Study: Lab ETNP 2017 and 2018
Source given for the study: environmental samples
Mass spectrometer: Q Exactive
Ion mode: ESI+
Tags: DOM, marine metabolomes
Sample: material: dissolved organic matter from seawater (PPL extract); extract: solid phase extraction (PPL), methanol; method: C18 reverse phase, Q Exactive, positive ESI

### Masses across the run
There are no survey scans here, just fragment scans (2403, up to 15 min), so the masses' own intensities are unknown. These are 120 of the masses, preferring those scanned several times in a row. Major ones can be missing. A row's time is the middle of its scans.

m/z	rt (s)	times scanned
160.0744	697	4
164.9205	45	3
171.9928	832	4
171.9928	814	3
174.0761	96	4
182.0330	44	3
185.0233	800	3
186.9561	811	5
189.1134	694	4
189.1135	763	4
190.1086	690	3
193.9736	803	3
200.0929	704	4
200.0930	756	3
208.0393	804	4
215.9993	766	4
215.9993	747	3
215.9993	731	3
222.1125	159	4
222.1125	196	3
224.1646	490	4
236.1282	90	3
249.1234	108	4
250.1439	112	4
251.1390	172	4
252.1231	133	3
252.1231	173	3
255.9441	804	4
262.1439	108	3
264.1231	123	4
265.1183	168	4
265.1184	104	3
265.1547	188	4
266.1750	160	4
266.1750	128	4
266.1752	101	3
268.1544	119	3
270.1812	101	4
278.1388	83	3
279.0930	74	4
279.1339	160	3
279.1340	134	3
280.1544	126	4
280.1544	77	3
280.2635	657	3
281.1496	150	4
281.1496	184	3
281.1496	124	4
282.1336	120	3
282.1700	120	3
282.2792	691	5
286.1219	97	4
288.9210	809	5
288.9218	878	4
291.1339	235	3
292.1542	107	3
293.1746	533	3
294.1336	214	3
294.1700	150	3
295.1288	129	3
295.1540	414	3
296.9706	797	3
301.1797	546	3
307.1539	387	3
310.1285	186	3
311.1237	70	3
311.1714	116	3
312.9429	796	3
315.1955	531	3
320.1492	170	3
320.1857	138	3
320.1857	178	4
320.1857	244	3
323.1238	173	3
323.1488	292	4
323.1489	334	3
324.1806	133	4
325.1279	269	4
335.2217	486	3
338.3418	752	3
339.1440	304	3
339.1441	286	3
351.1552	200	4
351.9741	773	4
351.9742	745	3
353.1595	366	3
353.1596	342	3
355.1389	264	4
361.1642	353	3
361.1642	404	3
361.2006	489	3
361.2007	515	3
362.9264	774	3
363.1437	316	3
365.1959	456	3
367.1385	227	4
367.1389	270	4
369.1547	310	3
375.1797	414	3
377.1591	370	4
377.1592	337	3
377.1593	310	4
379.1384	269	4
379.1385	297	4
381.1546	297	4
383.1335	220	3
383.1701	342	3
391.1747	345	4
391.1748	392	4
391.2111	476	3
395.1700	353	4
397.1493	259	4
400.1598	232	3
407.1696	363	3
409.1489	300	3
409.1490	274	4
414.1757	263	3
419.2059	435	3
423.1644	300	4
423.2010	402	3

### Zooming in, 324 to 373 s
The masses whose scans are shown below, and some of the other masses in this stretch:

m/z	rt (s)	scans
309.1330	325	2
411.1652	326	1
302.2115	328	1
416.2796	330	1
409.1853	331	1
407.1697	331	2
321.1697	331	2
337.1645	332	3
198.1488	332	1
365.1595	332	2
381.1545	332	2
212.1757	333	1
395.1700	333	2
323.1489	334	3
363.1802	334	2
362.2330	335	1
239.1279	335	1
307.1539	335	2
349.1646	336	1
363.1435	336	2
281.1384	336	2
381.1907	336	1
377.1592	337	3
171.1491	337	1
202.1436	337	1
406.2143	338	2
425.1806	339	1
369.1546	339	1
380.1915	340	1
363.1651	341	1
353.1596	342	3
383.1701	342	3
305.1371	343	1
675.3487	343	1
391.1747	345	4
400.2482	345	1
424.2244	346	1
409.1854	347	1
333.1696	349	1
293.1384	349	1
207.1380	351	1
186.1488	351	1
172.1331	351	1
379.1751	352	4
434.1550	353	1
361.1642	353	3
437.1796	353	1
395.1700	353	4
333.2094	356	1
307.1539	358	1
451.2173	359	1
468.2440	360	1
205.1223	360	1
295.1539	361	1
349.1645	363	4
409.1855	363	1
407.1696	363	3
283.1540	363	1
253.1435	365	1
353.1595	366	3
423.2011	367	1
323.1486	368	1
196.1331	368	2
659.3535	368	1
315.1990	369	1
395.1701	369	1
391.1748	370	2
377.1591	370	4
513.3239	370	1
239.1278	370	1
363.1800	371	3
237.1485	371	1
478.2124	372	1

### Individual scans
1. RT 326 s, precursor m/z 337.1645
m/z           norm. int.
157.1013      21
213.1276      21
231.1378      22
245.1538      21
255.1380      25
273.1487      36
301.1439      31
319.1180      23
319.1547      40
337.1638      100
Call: Composition C18H25O6+; not identified further. Confidence 1.00.
Peaks: m/z 157.1013 C12H13+; m/z 213.1276 C15H17O+; m/z 231.1378 C15H19O2+; m/z 245.1538 C16H21O2+ (C2H4O4 lost); m/z 255.1380 C17H19O2+; m/z 273.1487 C17H21O3+ (CH2O2 + H2O lost); m/z 301.1439 C18H21O4+ (2 H2O lost); m/z 319.1547 C18H23O5+ (H2O lost); m/z 337.1638 C18H25O6+ (precursor)

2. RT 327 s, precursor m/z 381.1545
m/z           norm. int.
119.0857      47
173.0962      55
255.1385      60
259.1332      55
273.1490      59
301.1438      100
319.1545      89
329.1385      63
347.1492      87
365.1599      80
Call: Ion formula probably C19H25O8+. Confidence 0.50.
Peaks: m/z 119.0857 C9H11+; m/z 173.0962 C12H13O+; m/z 255.1385 C17H19O2+; m/z 259.1332 C16H19O3+; m/z 273.1490 C17H21O3+; m/z 301.1438 C18H21O4+ (CH4O4 lost); m/z 319.1545 C18H23O5+ (CH2O3 lost)

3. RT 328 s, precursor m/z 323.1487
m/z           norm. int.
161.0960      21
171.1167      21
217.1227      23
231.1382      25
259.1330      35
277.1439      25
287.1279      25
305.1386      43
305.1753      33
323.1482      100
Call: C17H23O6+; most likely C17H22O6 as [M+H]+. No structure assigned. Confidence 0.90.
Peaks: m/z 161.0960 C11H13O+; m/z 171.1167 C13H15+; m/z 217.1227 C14H17O2+; m/z 231.1382 C15H19O2+ (C2H4O4 lost); m/z 259.1330 C16H19O3+ (CH2O2 + H2O lost); m/z 277.1439 C16H21O4+ (CH2O2 lost); m/z 287.1279 C17H19O4+ (2 H2O lost); m/z 305.1386 C17H21O5+ (H2O lost); m/z 323.1482 C17H23O6+ (precursor)

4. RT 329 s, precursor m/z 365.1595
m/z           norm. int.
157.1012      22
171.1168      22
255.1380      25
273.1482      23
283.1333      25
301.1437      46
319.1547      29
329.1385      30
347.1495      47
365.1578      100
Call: Composition C19H25O7+; not identified further. Confidence 1.00.
Peaks: m/z 157.1012 C12H13+; m/z 171.1168 C13H15+; m/z 255.1380 C17H19O2+; m/z 273.1482 C17H21O3+ (C2H4O4 lost); m/z 283.1333 C18H19O3+; m/z 301.1437 C18H21O4+ (CH2O2 + H2O lost); m/z 319.1547 C18H23O5+ (CH2O2 lost); m/z 329.1385 C19H21O5+ (2 H2O lost); m/z 347.1495 C19H23O6+ (H2O lost); m/z 365.1578 C19H25O7+ (precursor)

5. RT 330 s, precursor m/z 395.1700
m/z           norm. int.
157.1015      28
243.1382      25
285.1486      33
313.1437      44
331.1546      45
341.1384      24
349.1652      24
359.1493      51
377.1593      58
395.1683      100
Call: C20H27O8+; most likely C20H26O8 as [M+H]+. No structure assigned. Confidence 0.86.
Peaks: m/z 157.1015 C12H13+; m/z 243.1382 C16H19O2+; m/z 285.1486 C18H21O3+; m/z 313.1437 C19H21O4+; m/z 331.1546 C19H23O5+ (CH2O2 + H2O lost); m/z 341.1384 C20H21O5+ (3 H2O lost); m/z 349.1652 C19H25O6+ (CH2O2 lost); m/z 359.1493 C20H23O6+ (2 H2O lost); m/z 377.1593 C20H25O7+ (H2O lost); m/z 395.1683 C20H27O8+ (precursor)

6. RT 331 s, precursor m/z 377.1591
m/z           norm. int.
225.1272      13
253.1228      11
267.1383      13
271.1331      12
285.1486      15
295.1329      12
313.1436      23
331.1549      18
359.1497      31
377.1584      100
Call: Appears at about the same time as scan 5, and together they fit one molecule, C20H26O8, as [M+H]+ there and [M+H-H2O]+ here. That would make the ion C20H25O7+.
Peaks: m/z 225.1272 C16H17O+; m/z 253.1228 C17H17O2+; m/z 267.1383 C18H19O2+; m/z 271.1331 C17H19O3+; m/z 285.1486 C18H21O3+ (C2H4O4 lost); m/z 295.1329 C19H19O3+; m/z 313.1436 C19H21O4+ (CH2O2 + H2O lost); m/z 331.1549 C19H23O5+ (CH2O2 lost); m/z 359.1497 C20H23O6+ (H2O lost); m/z 377.1584 C20H25O7+ (precursor)

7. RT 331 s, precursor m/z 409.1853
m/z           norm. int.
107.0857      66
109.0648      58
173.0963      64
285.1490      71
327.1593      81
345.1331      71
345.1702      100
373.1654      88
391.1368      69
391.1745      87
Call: C21H29O8+; most likely C21H28O8 as [M+H]+. No structure assigned. Confidence 0.92. Likely class: Prenol lipids.
Peaks: m/z 107.0857 C8H11+; m/z 109.0648 C7H9O+; m/z 173.0963 C12H13O+; m/z 285.1490 C18H21O3+; m/z 327.1593 C20H23O4+; m/z 345.1331 C19H21O6+; m/z 345.1702 C20H25O5+ (CH2O2 + H2O lost); m/z 373.1654 C21H25O6+ (2 H2O lost); m/z 391.1745 C21H27O7+ (H2O lost)

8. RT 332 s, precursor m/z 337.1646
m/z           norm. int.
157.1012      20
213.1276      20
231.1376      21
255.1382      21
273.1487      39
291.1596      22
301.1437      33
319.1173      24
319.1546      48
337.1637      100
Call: C18H25O6+; most likely C18H24O6 as [M+H]+. No structure assigned. Confidence 0.95.
Peaks: m/z 157.1012 C12H13+; m/z 213.1276 C15H17O+; m/z 231.1376 C15H19O2+; m/z 255.1382 C17H19O2+; m/z 273.1487 C17H21O3+ (CH2O2 + H2O lost); m/z 291.1596 C17H23O4+ (CH2O2 lost); m/z 301.1437 C18H21O4+ (2 H2O lost); m/z 319.1546 C18H23O5+ (H2O lost); m/z 337.1637 C18H25O6+ (precursor)

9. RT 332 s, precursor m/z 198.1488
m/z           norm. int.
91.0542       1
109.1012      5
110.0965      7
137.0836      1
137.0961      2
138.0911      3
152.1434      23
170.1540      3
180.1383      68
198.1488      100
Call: Composition C11H20NO2+; not identified further. Confidence 1.00.
Peaks: m/z 109.1012 C8H13+ (C3H7NO2 lost); m/z 110.0965 C7H12N+ (C4H8O2 lost); m/z 138.0911 C8H12NO+ (C3H8O lost); m/z 152.1434 C10H18N+ (CH2O2 lost); m/z 170.1540 C10H20NO+ (CO lost); m/z 180.1383 C11H18NO+ (H2O lost); m/z 198.1488 C11H20NO2+ (precursor)

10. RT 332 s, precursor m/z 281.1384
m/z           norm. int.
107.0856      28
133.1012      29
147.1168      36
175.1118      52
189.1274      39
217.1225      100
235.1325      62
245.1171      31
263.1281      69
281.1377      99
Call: C15H21O5+; most likely C15H20O5 as [M+H]+. No structure assigned. Confidence 0.93.
Peaks: m/z 107.0856 C8H11+; m/z 147.1168 C11H15+; m/z 175.1118 C12H15O+; m/z 189.1274 C13H17O+ (C2H4O4 lost); m/z 217.1225 C14H17O2+ (CH2O2 + H2O lost); m/z 235.1325 C14H19O3+ (CH2O2 lost); m/z 245.1171 C15H17O3+ (2 H2O lost); m/z 263.1281 C15H19O4+ (H2O lost); m/z 281.1377 C15H21O5+ (precursor)

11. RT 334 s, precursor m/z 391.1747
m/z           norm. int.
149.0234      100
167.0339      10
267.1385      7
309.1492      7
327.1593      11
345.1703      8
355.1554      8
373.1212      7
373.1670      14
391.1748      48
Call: Composition C21H27O7+; not identified further. Confidence 1.00.
Peaks: m/z 149.0234 C8H5O3+; m/z 167.0339 C8H7O4+; m/z 267.1385 C18H19O2+; m/z 309.1492 C20H21O3+; m/z 327.1593 C20H23O4+ (CH2O2 + H2O lost); m/z 345.1703 C20H25O5+ (CH2O2 lost); m/z 391.1748 C21H27O7+ (precursor)

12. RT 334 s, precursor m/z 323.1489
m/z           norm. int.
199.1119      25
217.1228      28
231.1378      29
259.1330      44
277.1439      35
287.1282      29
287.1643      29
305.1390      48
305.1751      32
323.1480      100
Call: C17H23O6+; most likely C17H22O6 as [M+H]+. No structure assigned. Confidence 0.91.
Peaks: m/z 199.1119 C14H15O+; m/z 217.1228 C14H17O2+; m/z 231.1378 C15H19O2+ (C2H4O4 lost); m/z 259.1330 C16H19O3+ (CH2O2 + H2O lost); m/z 277.1439 C16H21O4+ (CH2O2 lost); m/z 287.1282 C17H19O4+ (2 H2O lost); m/z 305.1390 C17H21O5+ (H2O lost); m/z 323.1480 C17H23O6+ (precursor)

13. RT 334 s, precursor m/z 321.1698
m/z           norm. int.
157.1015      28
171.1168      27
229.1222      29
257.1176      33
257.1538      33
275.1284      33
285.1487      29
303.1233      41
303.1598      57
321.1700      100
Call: Composition C18H25O5+; not identified further. Confidence 1.00.
Peaks: m/z 157.1015 C12H13+; m/z 171.1168 C13H15+; m/z 229.1222 C15H17O2+ (C3H8O3 lost); m/z 257.1176 C16H17O3+; m/z 257.1538 C17H21O2+ (CH2O2 + H2O lost); m/z 275.1284 C16H19O4+ (C2H6O lost); m/z 285.1487 C18H21O3+ (2 H2O lost); m/z 303.1598 C18H23O4+ (H2O lost); m/z 321.1700 C18H25O5+ (precursor)

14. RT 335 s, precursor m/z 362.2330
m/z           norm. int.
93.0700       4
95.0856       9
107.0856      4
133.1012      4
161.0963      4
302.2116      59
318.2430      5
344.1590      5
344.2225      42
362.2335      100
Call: C21H32NO4+; most likely C21H31NO4 as [M+H]+. No structure assigned. Confidence 0.95.
Peaks: m/z 93.0700 C7H9+; m/z 95.0856 C7H11+; m/z 107.0856 C8H11+; m/z 161.0963 C11H13O+; m/z 302.2116 C19H28NO2+ (C2H4O2 lost); m/z 318.2430 C20H32NO2+ (CO2 lost); m/z 344.2225 C21H30NO3+ (H2O lost); m/z 362.2335 C21H32NO4+ (precursor)

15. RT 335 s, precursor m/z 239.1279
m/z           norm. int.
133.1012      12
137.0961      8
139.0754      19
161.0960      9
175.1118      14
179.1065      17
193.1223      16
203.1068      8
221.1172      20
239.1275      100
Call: C13H19O4+; most likely C13H18O4 as [M+H]+. No structure assigned. Confidence 0.94.
Peaks: m/z 137.0961 C9H13O+; m/z 139.0754 C8H11O2+; m/z 161.0960 C11H13O+ (C2H6O3 lost); m/z 175.1118 C12H15O+ (CH2O2 + H2O lost); m/z 179.1065 C11H15O2+ (C2H4O2 lost); m/z 193.1223 C12H17O2+ (CH2O2 lost); m/z 203.1068 C13H15O2+ (2 H2O lost); m/z 221.1172 C13H17O3+ (H2O lost); m/z 239.1275 C13H19O4+ (precursor)

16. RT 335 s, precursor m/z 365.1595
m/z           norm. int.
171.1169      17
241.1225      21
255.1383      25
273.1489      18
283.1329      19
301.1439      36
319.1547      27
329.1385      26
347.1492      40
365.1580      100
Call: Composition C19H25O7+; not identified further. Confidence 1.00.
Peaks: m/z 171.1169 C13H15+; m/z 241.1225 C16H17O2+; m/z 255.1383 C17H19O2+; m/z 273.1489 C17H21O3+ (C2H4O4 lost); m/z 283.1329 C18H19O3+; m/z 301.1439 C18H21O4+ (CH2O2 + H2O lost); m/z 319.1547 C18H23O5+ (CH2O2 lost); m/z 329.1385 C19H21O5+ (2 H2O lost); m/z 347.1492 C19H23O6+ (H2O lost); m/z 365.1580 C19H25O7+ (precursor)

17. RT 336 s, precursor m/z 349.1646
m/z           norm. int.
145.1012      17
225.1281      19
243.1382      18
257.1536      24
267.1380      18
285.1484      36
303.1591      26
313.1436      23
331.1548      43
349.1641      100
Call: Composition C19H25O6+; not identified further. Confidence 1.00.
Peaks: m/z 225.1281 C16H17O+; m/z 243.1382 C16H19O2+; m/z 257.1536 C17H21O2+ (C2H4O4 lost); m/z 267.1380 C18H19O2+; m/z 285.1484 C18H21O3+ (CH2O2 + H2O lost); m/z 303.1591 C18H23O4+ (CH2O2 lost); m/z 313.1436 C19H21O4+ (2 H2O lost); m/z 331.1548 C19H23O5+ (H2O lost); m/z 349.1641 C19H25O6+ (precursor)

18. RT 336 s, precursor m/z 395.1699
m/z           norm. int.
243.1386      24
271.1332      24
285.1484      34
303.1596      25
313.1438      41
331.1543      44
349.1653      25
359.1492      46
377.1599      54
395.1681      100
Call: C20H27O8+; most likely C20H26O8 as [M+H]+. No structure assigned. Confidence 0.87.
Peaks: m/z 243.1386 C16H19O2+; m/z 271.1332 C17H19O3+; m/z 285.1484 C18H21O3+; m/z 303.1596 C18H23O4+ (C2H4O4 lost); m/z 313.1438 C19H21O4+; m/z 331.1543 C19H23O5+ (CH2O2 + H2O lost); m/z 349.1653 C19H25O6+ (CH2O2 lost); m/z 359.1492 C20H23O6+ (2 H2O lost); m/z 377.1599 C20H25O7+ (H2O lost); m/z 395.1681 C20H27O8+ (precursor)

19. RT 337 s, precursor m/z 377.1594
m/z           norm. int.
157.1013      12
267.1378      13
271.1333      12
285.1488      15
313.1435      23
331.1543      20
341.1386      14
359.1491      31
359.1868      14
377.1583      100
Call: Comes out with scan 5, and together they fit one molecule, C20H26O8, as [M+H]+ there and [M+H-H2O]+ here. That would make the ion C20H25O7+.
Peaks: m/z 157.1013 C12H13+; m/z 267.1378 C18H19O2+; m/z 271.1333 C17H19O3+; m/z 285.1488 C18H21O3+ (C2H4O4 lost); m/z 313.1435 C19H21O4+ (CH2O2 + H2O lost); m/z 331.1543 C19H23O5+ (CH2O2 lost); m/z 341.1386 C20H21O5+ (2 H2O lost); m/z 359.1491 C20H23O6+ (H2O lost); m/z 377.1583 C20H25O7+ (precursor)

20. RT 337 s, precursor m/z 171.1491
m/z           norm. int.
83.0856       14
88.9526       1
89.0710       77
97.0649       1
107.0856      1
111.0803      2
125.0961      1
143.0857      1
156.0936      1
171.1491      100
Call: C9H19N2O+; most likely C9H18N2O as [M+H]+. No structure assigned. Confidence 0.92.
Candidates for C9H18N2O [M+H]+, with the chance of each: 2-amino-N-cyclohexylpropanamide, CC(N)C(=O)NC1CCCCC1, p=0.08; 2-(methylamino)-N-(1-methylcyclopentyl)acetamide, CNCC(=O)NC1(C)CCCC1, p=0.04; 1-Cyclohexyl-3-ethylurea, CCNC(=O)NC1CCCCC1, p=0.04; something else, p=0.84
Peaks: m/z 83.0856 C6H11+ (C3H8N2O lost); m/z 89.0710 C3H9N2O+ (C6H10 lost); m/z 171.1491 C9H19N2O+ (precursor)

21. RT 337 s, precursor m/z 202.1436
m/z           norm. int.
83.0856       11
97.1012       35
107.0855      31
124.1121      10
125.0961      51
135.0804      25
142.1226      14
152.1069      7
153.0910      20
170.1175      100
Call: Composition C10H20NO3+; not identified further. Confidence 1.00. Likely class: Fatty Acyls.
Peaks: m/z 83.0856 C6H11+; m/z 97.1012 C7H13+; m/z 107.0855 C8H11+; m/z 124.1121 C8H14N+ (C2H6O3 lost); m/z 125.0961 C8H13O+ (C2H7NO2 lost); m/z 135.0804 C9H11O+; m/z 142.1226 C8H16NO+ (C2H4O2 lost); m/z 152.1069 C9H14NO+; m/z 153.0910 C9H13O2+; m/z 170.1175 C9H16NO2+ (CH4O lost)

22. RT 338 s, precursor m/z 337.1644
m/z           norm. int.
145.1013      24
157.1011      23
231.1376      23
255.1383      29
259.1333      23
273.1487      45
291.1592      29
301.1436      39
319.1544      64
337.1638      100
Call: C18H25O6+; most likely C18H24O6 as [M+H]+. No structure assigned. Confidence 0.95.
Peaks: m/z 157.1011 C12H13+; m/z 231.1376 C15H19O2+; m/z 255.1383 C17H19O2+; m/z 259.1333 C16H19O3+ (C2H6O3 lost); m/z 273.1487 C17H21O3+ (CH2O2 + H2O lost); m/z 291.1592 C17H23O4+ (CH2O2 lost); m/z 301.1436 C18H21O4+ (2 H2O lost); m/z 319.1544 C18H23O5+ (H2O lost); m/z 337.1638 C18H25O6+ (precursor)

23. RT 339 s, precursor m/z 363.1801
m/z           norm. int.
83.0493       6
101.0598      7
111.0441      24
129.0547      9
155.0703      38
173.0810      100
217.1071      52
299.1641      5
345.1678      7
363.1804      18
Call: Ion formula probably C20H27O6+. Confidence 0.74.
Peaks: m/z 83.0493 C5H7O+; m/z 101.0598 C5H9O2+; m/z 111.0441 C6H7O2+; m/z 129.0547 C6H9O3+; m/z 155.0703 C8H11O3+; m/z 173.0810 C8H13O4+; m/z 217.1071 C10H17O5+; m/z 299.1641 C19H23O3+ (CH2O2 + H2O lost); m/z 363.1804 C20H27O6+ (precursor)

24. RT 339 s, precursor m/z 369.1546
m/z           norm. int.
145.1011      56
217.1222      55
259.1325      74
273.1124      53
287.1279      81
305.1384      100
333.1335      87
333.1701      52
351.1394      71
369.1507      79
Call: C18H25O8+; most likely C18H24O8 as [M+H]+. No structure assigned. Confidence 0.93.
Peaks: m/z 217.1222 C14H17O2+; m/z 259.1325 C16H19O3+; m/z 273.1124 C16H17O4+; m/z 287.1279 C17H19O4+; m/z 305.1384 C17H21O5+ (CH2O2 + H2O lost); m/z 333.1335 C18H21O6+ (2 H2O lost); m/z 369.1507 C18H25O8+ (precursor)

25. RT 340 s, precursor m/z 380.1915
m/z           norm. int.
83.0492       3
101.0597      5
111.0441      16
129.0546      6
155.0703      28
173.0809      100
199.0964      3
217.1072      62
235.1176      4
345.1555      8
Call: [M+NH4]+ of C16H26O9, probably O=C(O)CCCCC(=O)OCCOCCOC(=O)CCCCC(=O)O. Confidence 0.79. Likely class: Carboxylic acids and derivatives.
Candidates for C16H26O9 [M+NH4]+, with the chance of each: O=C(O)CCCCC(=O)OCCOCCOC(=O)CCCCC(=O)O, p=0.79; something else, p=0.21
Peaks: m/z 101.0597 C5H9O2+ (*CCCCC(=O)O); m/z 111.0441 C6H7O2+; m/z 129.0546 C6H9O3+ (*C(=O)CCCCC(=O)O); m/z 155.0703 C8H11O3+; m/z 173.0809 C8H13O4+ (*CCOC(=O)CCCCC(=O)O); m/z 217.1072 C10H17O5+ (*CCOCCOC(=O)CCCCC(=O)O); m/z 235.1176 C10H19O6+ (*OCCOCCOC(=O)CCCCC(=O)O); m/z 345.1555 C16H25O8+ (H2O + NH3 lost)

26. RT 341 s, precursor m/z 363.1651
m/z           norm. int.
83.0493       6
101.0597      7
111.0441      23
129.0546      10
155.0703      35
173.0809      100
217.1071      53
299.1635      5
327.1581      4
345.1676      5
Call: Comes out with scan 25, and together they fit one molecule, C16H26O9, as [M+NH4]+ there and [M+H]+ here. [M+H]+ of C16H26O9; best candidate, uncertain: O=C(O)CCCCC(=O)OCCOCCOC(=O)CCCCC(=O)O. Confidence 0.54. Likely class: Carboxylic acids and derivatives.
Candidates for C16H26O9 [M+H]+, with the chance of each: O=C(O)CCCCC(=O)OCCOCCOC(=O)CCCCC(=O)O, p=0.54; something else, p=0.46
Peaks: m/z 83.0493 C5H7O+; m/z 101.0597 C5H9O2+; m/z 111.0441 C6H7O2+; m/z 129.0546 C6H9O3+; m/z 155.0703 C8H11O3+; m/z 173.0809 C8H13O4+; m/z 217.1071 C10H17O5+

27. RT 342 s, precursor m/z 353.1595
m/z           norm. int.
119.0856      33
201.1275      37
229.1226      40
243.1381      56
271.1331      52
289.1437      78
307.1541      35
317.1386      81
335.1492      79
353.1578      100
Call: C18H25O7+; most likely C18H24O7 as [M+H]+. No structure assigned. Confidence 0.88.
Peaks: m/z 119.0856 C9H11+; m/z 201.1275 C14H17O+; m/z 229.1226 C15H17O2+; m/z 243.1381 C16H19O2+; m/z 271.1331 C17H19O3+; m/z 289.1437 C17H21O4+ (CH2O2 + H2O lost); m/z 307.1541 C17H23O5+ (CH2O2 lost); m/z 317.1386 C18H21O5+ (2 H2O lost); m/z 335.1492 C18H23O6+ (H2O lost); m/z 353.1578 C18H25O7+ (precursor)

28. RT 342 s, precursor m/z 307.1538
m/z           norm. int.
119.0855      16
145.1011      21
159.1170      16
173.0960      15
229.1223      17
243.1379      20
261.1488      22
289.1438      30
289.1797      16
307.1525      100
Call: Composition C17H23O5+; not identified further. Confidence 1.00.
Peaks: m/z 119.0855 C9H11+; m/z 159.1170 C12H15+; m/z 173.0960 C12H13O+; m/z 229.1223 C15H17O2+ (C2H6O3 lost); m/z 243.1379 C16H19O2+ (CH2O2 + H2O lost); m/z 261.1488 C16H21O3+ (CH2O2 lost); m/z 289.1438 C17H21O4+ (H2O lost); m/z 307.1525 C17H23O5+ (precursor)

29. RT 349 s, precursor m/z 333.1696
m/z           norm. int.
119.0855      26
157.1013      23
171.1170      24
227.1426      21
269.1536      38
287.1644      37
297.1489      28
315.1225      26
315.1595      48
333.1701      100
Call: Composition C19H25O5+; not identified further. Confidence 1.00.
Peaks: m/z 119.0855 C9H11+; m/z 157.1013 C12H13+; m/z 171.1170 C13H15+; m/z 227.1426 C16H19O+; m/z 269.1536 C18H21O2+ (CH2O2 + H2O lost); m/z 287.1644 C18H23O3+ (CH2O2 lost); m/z 297.1489 C19H21O3+ (2 H2O lost); m/z 315.1595 C19H23O4+ (H2O lost); m/z 333.1701 C19H25O5+ (precursor)

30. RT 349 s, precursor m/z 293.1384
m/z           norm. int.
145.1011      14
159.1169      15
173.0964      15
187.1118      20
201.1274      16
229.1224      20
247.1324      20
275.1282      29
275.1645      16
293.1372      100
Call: Composition C16H21O5+; not identified further. Confidence 1.00.
Peaks: m/z 159.1169 C12H15+; m/z 173.0964 C12H13O+; m/z 187.1118 C13H15O+; m/z 201.1274 C14H17O+ (C2H4O4 lost); m/z 229.1224 C15H17O2+ (CH2O2 + H2O lost); m/z 247.1324 C15H19O3+ (CH2O2 lost); m/z 275.1282 C16H19O4+ (H2O lost); m/z 293.1372 C16H21O5+ (precursor)

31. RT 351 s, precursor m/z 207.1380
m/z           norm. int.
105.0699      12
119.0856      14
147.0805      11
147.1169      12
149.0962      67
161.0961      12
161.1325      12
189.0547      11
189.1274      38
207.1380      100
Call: C13H19O2+; most likely C13H18O2 as [M+H]+. No structure assigned. Confidence 0.78.
Candidates for C13H18O2 [M+H]+, with the chance of each: 4-Oxo-b-ionone, CC(=O)C=CC1=C(C)C(=O)CCC1(C)C, p=0.07; CC1=CCC2(O1)C(C)=CC(=O)CC2(C)C, p=0.06; 3,5,5-trimethyl-4-[(E)-3-oxobut-1-enyl]cyclohex-3-en-1-one, CC(=O)C=CC1=C(C)CC(=O)CC1(C)C, p=0.05; something else, p=0.82
Peaks: m/z 105.0699 C8H9+; m/z 119.0856 C9H11+ (C4H8O2 lost); m/z 147.0805 C10H11O+ (C3H8O lost); m/z 147.1169 C11H15+ (C2H4O2 lost); m/z 149.0962 C10H13O+ (C3H6O lost); m/z 161.0961 C11H13O+ (C2H6O lost); m/z 161.1325 C12H17+ (CH2O2 lost); m/z 189.1274 C13H17O+ (H2O lost); m/z 207.1380 C13H19O2+ (precursor)

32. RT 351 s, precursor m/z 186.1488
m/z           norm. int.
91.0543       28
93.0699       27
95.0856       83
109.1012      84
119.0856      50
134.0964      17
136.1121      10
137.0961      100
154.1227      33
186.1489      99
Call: Composition C10H20NO2+; not identified further. Confidence 1.00.
Peaks: m/z 91.0543 C7H7+; m/z 93.0699 C7H9+; m/z 95.0856 C7H11+ (C3H9NO2 lost); m/z 109.1012 C8H13+ (C2H7NO2 lost); m/z 119.0856 C9H11+; m/z 134.0964 C9H12N+; m/z 136.1121 C9H14N+; m/z 137.0961 C9H13O+; m/z 154.1227 C9H16NO+ (CH4O lost); m/z 186.1489 C10H20NO2+ (precursor)

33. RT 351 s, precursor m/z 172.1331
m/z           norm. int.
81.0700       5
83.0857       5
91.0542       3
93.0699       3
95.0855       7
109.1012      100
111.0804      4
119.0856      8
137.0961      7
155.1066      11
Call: C9H18NO2+; most likely C9H14O2 as [M+NH4]+. No structure assigned. Confidence 0.83.
Peaks: m/z 81.0700 C6H9+ (C3H9NO2 lost); m/z 83.0857 C6H11+ (C3H7NO2 lost); m/z 95.0855 C7H11+ (C2H7NO2 lost); m/z 109.1012 C8H13+ (CH5NO2 lost); m/z 111.0804 C7H11O+ (C2H7NO lost); m/z 119.0856 C9H11+ (2 H2O + NH3 lost); m/z 137.0961 C9H13O+ (H2O + NH3 lost); m/z 155.1066 C9H15O2+ (NH3 lost)

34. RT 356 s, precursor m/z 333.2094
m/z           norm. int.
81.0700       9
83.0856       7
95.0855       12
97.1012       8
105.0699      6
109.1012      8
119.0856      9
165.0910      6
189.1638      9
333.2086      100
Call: Formula only (level 4): C17H32O4S, [M+H]+.
Peaks: m/z 81.0700 C6H9+; m/z 83.0856 C6H11+; m/z 95.0855 C7H11+; m/z 97.1012 C7H13+; m/z 105.0699 C8H9+; m/z 109.1012 C8H13+; m/z 119.0856 C9H11+; m/z 165.0910 C10H13O2+; m/z 189.1638 C14H21+; m/z 333.2086 C17H33O4S+ (precursor)

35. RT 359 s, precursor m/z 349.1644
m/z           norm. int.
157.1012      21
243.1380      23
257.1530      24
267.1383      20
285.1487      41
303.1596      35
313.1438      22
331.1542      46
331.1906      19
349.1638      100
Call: Composition C19H25O6+; not identified further. Confidence 1.00.
Peaks: m/z 157.1012 C12H13+; m/z 243.1380 C16H19O2+; m/z 257.1530 C17H21O2+ (C2H4O4 lost); m/z 267.1383 C18H19O2+; m/z 285.1487 C18H21O3+ (CH2O2 + H2O lost); m/z 303.1596 C18H23O4+ (CH2O2 lost); m/z 313.1438 C19H21O4+ (2 H2O lost); m/z 331.1542 C19H23O5+ (H2O lost); m/z 349.1638 C19H25O6+ (precursor)

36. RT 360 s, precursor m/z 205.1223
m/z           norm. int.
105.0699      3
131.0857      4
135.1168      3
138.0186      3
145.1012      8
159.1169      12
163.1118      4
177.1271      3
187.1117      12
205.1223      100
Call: Composition C13H17O2+; not identified further. Confidence 1.00.
Peaks: m/z 105.0699 C8H9+; m/z 131.0857 C10H11+ (C3H6O2 lost); m/z 135.1168 C10H15+ (C3H2O2 lost); m/z 159.1169 C12H15+ (CH2O2 lost); m/z 163.1118 C11H15O+ (C2H2O lost); m/z 177.1271 C12H17O+ (CO lost); m/z 187.1117 C13H15O+ (H2O lost); m/z 205.1223 C13H17O2+ (precursor)

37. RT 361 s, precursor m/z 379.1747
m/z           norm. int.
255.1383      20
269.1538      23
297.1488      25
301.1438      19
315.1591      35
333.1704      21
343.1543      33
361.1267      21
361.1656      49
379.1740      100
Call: C20H27O7+; most likely C20H26O7 as [M+H]+. No structure assigned. Confidence 0.93.
Peaks: m/z 255.1383 C17H19O2+; m/z 269.1538 C18H21O2+; m/z 297.1488 C19H21O3+; m/z 301.1438 C18H21O4+ (C2H6O3 lost); m/z 315.1591 C19H23O4+ (CH2O2 + H2O lost); m/z 333.1704 C19H25O5+ (CH2O2 lost); m/z 343.1543 C20H23O5+ (2 H2O lost); m/z 361.1656 C20H25O6+ (H2O lost); m/z 379.1740 C20H27O7+ (precursor)

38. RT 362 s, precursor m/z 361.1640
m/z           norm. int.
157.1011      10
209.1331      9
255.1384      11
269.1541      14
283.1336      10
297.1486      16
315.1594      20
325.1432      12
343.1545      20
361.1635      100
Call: Composition C20H25O6+; not identified further. Confidence 1.00.
Peaks: m/z 157.1011 C12H13+; m/z 209.1331 C16H17+; m/z 255.1384 C17H19O2+; m/z 269.1541 C18H21O2+ (C2H4O4 lost); m/z 283.1336 C18H19O3+ (C2H6O3 lost); m/z 297.1486 C19H21O3+ (CH2O2 + H2O lost); m/z 315.1594 C19H23O4+ (CH2O2 lost); m/z 325.1432 C20H21O4+ (2 H2O lost); m/z 343.1545 C20H23O5+ (H2O lost); m/z 361.1635 C20H25O6+ (precursor)

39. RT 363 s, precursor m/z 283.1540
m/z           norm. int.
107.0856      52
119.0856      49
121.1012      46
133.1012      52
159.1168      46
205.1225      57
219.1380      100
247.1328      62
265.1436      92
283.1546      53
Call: C15H23O5+; most likely C15H22O5 as [M+H]+. No structure assigned. Confidence 0.85.
Peaks: m/z 107.0856 C8H11+; m/z 119.0856 C9H11+; m/z 159.1168 C12H15+; m/z 205.1225 C13H17O2+ (C2H6O3 lost); m/z 219.1380 C14H19O2+ (CH2O2 + H2O lost); m/z 247.1328 C15H19O3+ (2 H2O lost); m/z 265.1436 C15H21O4+ (H2O lost); m/z 283.1546 C15H23O5+ (precursor)

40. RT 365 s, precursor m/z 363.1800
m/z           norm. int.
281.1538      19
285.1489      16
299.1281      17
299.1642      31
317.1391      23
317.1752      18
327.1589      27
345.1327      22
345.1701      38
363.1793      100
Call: Composition C20H27O6+; not identified further. Confidence 1.00.
Peaks: m/z 281.1538 C19H21O2+; m/z 285.1489 C18H21O3+ (C2H6O3 lost); m/z 299.1281 C18H19O4+; m/z 299.1642 C19H23O3+ (CH2O2 + H2O lost); m/z 317.1391 C18H21O5+ (C2H6O lost); m/z 317.1752 C19H25O4+ (CH2O2 lost); m/z 327.1589 C20H23O4+ (2 H2O lost); m/z 345.1701 C20H25O5+ (H2O lost); m/z 363.1793 C20H27O6+ (precursor)

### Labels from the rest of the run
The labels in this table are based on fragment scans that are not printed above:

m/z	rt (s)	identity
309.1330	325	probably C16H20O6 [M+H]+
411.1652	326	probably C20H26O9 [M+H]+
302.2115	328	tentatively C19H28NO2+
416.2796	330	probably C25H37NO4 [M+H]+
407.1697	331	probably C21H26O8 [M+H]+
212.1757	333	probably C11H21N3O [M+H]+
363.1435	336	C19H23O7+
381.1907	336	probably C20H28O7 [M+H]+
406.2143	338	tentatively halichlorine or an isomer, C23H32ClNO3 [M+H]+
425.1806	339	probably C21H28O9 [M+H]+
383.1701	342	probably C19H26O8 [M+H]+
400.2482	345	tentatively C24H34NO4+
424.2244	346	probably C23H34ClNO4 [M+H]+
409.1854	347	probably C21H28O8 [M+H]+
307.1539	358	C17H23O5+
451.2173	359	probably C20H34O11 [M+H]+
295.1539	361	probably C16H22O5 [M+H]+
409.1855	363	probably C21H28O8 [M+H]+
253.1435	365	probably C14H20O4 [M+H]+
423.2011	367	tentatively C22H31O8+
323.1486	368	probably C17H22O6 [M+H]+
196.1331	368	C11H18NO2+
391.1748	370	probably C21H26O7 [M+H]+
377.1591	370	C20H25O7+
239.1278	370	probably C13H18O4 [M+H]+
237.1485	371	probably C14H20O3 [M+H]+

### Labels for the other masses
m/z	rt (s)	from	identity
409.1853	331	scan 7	probably C21H28O8 [M+H]+
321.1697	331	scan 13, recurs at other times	C18H25O5+ (perhaps background, or a peak's tail)
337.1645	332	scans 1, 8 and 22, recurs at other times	probably C18H24O6 [M+H]+ (perhaps background, or a peak's tail)
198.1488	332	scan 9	C11H20NO2+
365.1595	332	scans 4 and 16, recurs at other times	C19H25O7+ (perhaps background, or a peak's tail)
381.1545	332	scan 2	tentatively C19H25O8+
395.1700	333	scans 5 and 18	probably C20H26O8 [M+H]+
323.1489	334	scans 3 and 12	probably C17H22O6 [M+H]+
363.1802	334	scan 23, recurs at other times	tentatively C20H27O6+ (perhaps background, or a peak's tail)
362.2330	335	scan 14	probably C21H31NO4 [M+H]+
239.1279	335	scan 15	probably C13H18O4 [M+H]+
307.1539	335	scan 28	C17H23O5+
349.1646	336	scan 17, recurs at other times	C19H25O6+ (perhaps background, or a peak's tail)
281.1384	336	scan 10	probably C15H20O5 [M+H]+
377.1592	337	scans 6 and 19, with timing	probably [M+H-H2O]+ of the molecule that gives 395.1700 (C20H26O8)
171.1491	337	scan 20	probably C9H18N2O [M+H]+
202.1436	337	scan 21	C10H20NO3+
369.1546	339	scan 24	probably C18H24O8 [M+H]+
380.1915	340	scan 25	likely O=C(O)CCCCC(=O)OCCOCCOC(=O)CCCCC(=O)O, C16H26O9 [M+NH4]+, usually a lab contaminant
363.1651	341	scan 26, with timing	probably [M+H]+ of the molecule that gives 380.1915 (likely O=C(O)CCCCC(=O)OCCOCCOC(=O)CCCCC(=O)O), usually a lab contaminant
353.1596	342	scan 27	probably C18H24O7 [M+H]+
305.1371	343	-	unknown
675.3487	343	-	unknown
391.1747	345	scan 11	C21H27O7+
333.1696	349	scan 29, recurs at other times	C19H25O5+ (perhaps background, or a peak's tail)
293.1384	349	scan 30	C16H21O5+
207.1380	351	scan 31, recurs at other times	probably C13H18O2 [M+H]+ (perhaps background, or a peak's tail)
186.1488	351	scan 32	C10H20NO2+
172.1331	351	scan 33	probably C9H14O2 [M+NH4]+
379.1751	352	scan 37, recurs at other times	probably C20H26O7 [M+H]+ (perhaps background, or a peak's tail)
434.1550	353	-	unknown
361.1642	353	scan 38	C20H25O6+
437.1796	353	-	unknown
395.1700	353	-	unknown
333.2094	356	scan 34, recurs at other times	probably C17H32O4S [M+H]+ (perhaps background, or a peak's tail)
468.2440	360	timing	probably [M+NH4]+ of the molecule that gives 451.2173 (C20H34O11)
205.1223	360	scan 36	C13H17O2+
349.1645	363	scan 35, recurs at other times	C19H25O6+ (perhaps background, or a peak's tail)
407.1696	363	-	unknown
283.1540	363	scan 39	probably C15H22O5 [M+H]+
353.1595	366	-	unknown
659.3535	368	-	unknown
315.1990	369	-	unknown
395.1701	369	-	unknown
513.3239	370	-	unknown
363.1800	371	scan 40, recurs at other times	C20H27O6+ (perhaps background, or a peak's tail)
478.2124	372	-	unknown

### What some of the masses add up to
- At 333 s, 2 masses probably come from one molecule, C20H26O8: 395.1700 [M+H]+ and 377.1592 [M+H-H2O]+.
- At 340 s, 2 masses probably come from one molecule, likely O=C(O)CCCCC(=O)OCCOCCOC(=O)CCCCC(=O)O (C16H26O9), usually a lab contaminant: 380.1915 [M+NH4]+ and 363.1651 [M+H]+.
- At 359 s, 2 masses probably come from one molecule, C20H34O11: 451.2173 [M+H]+ and 468.2440 [M+NH4]+.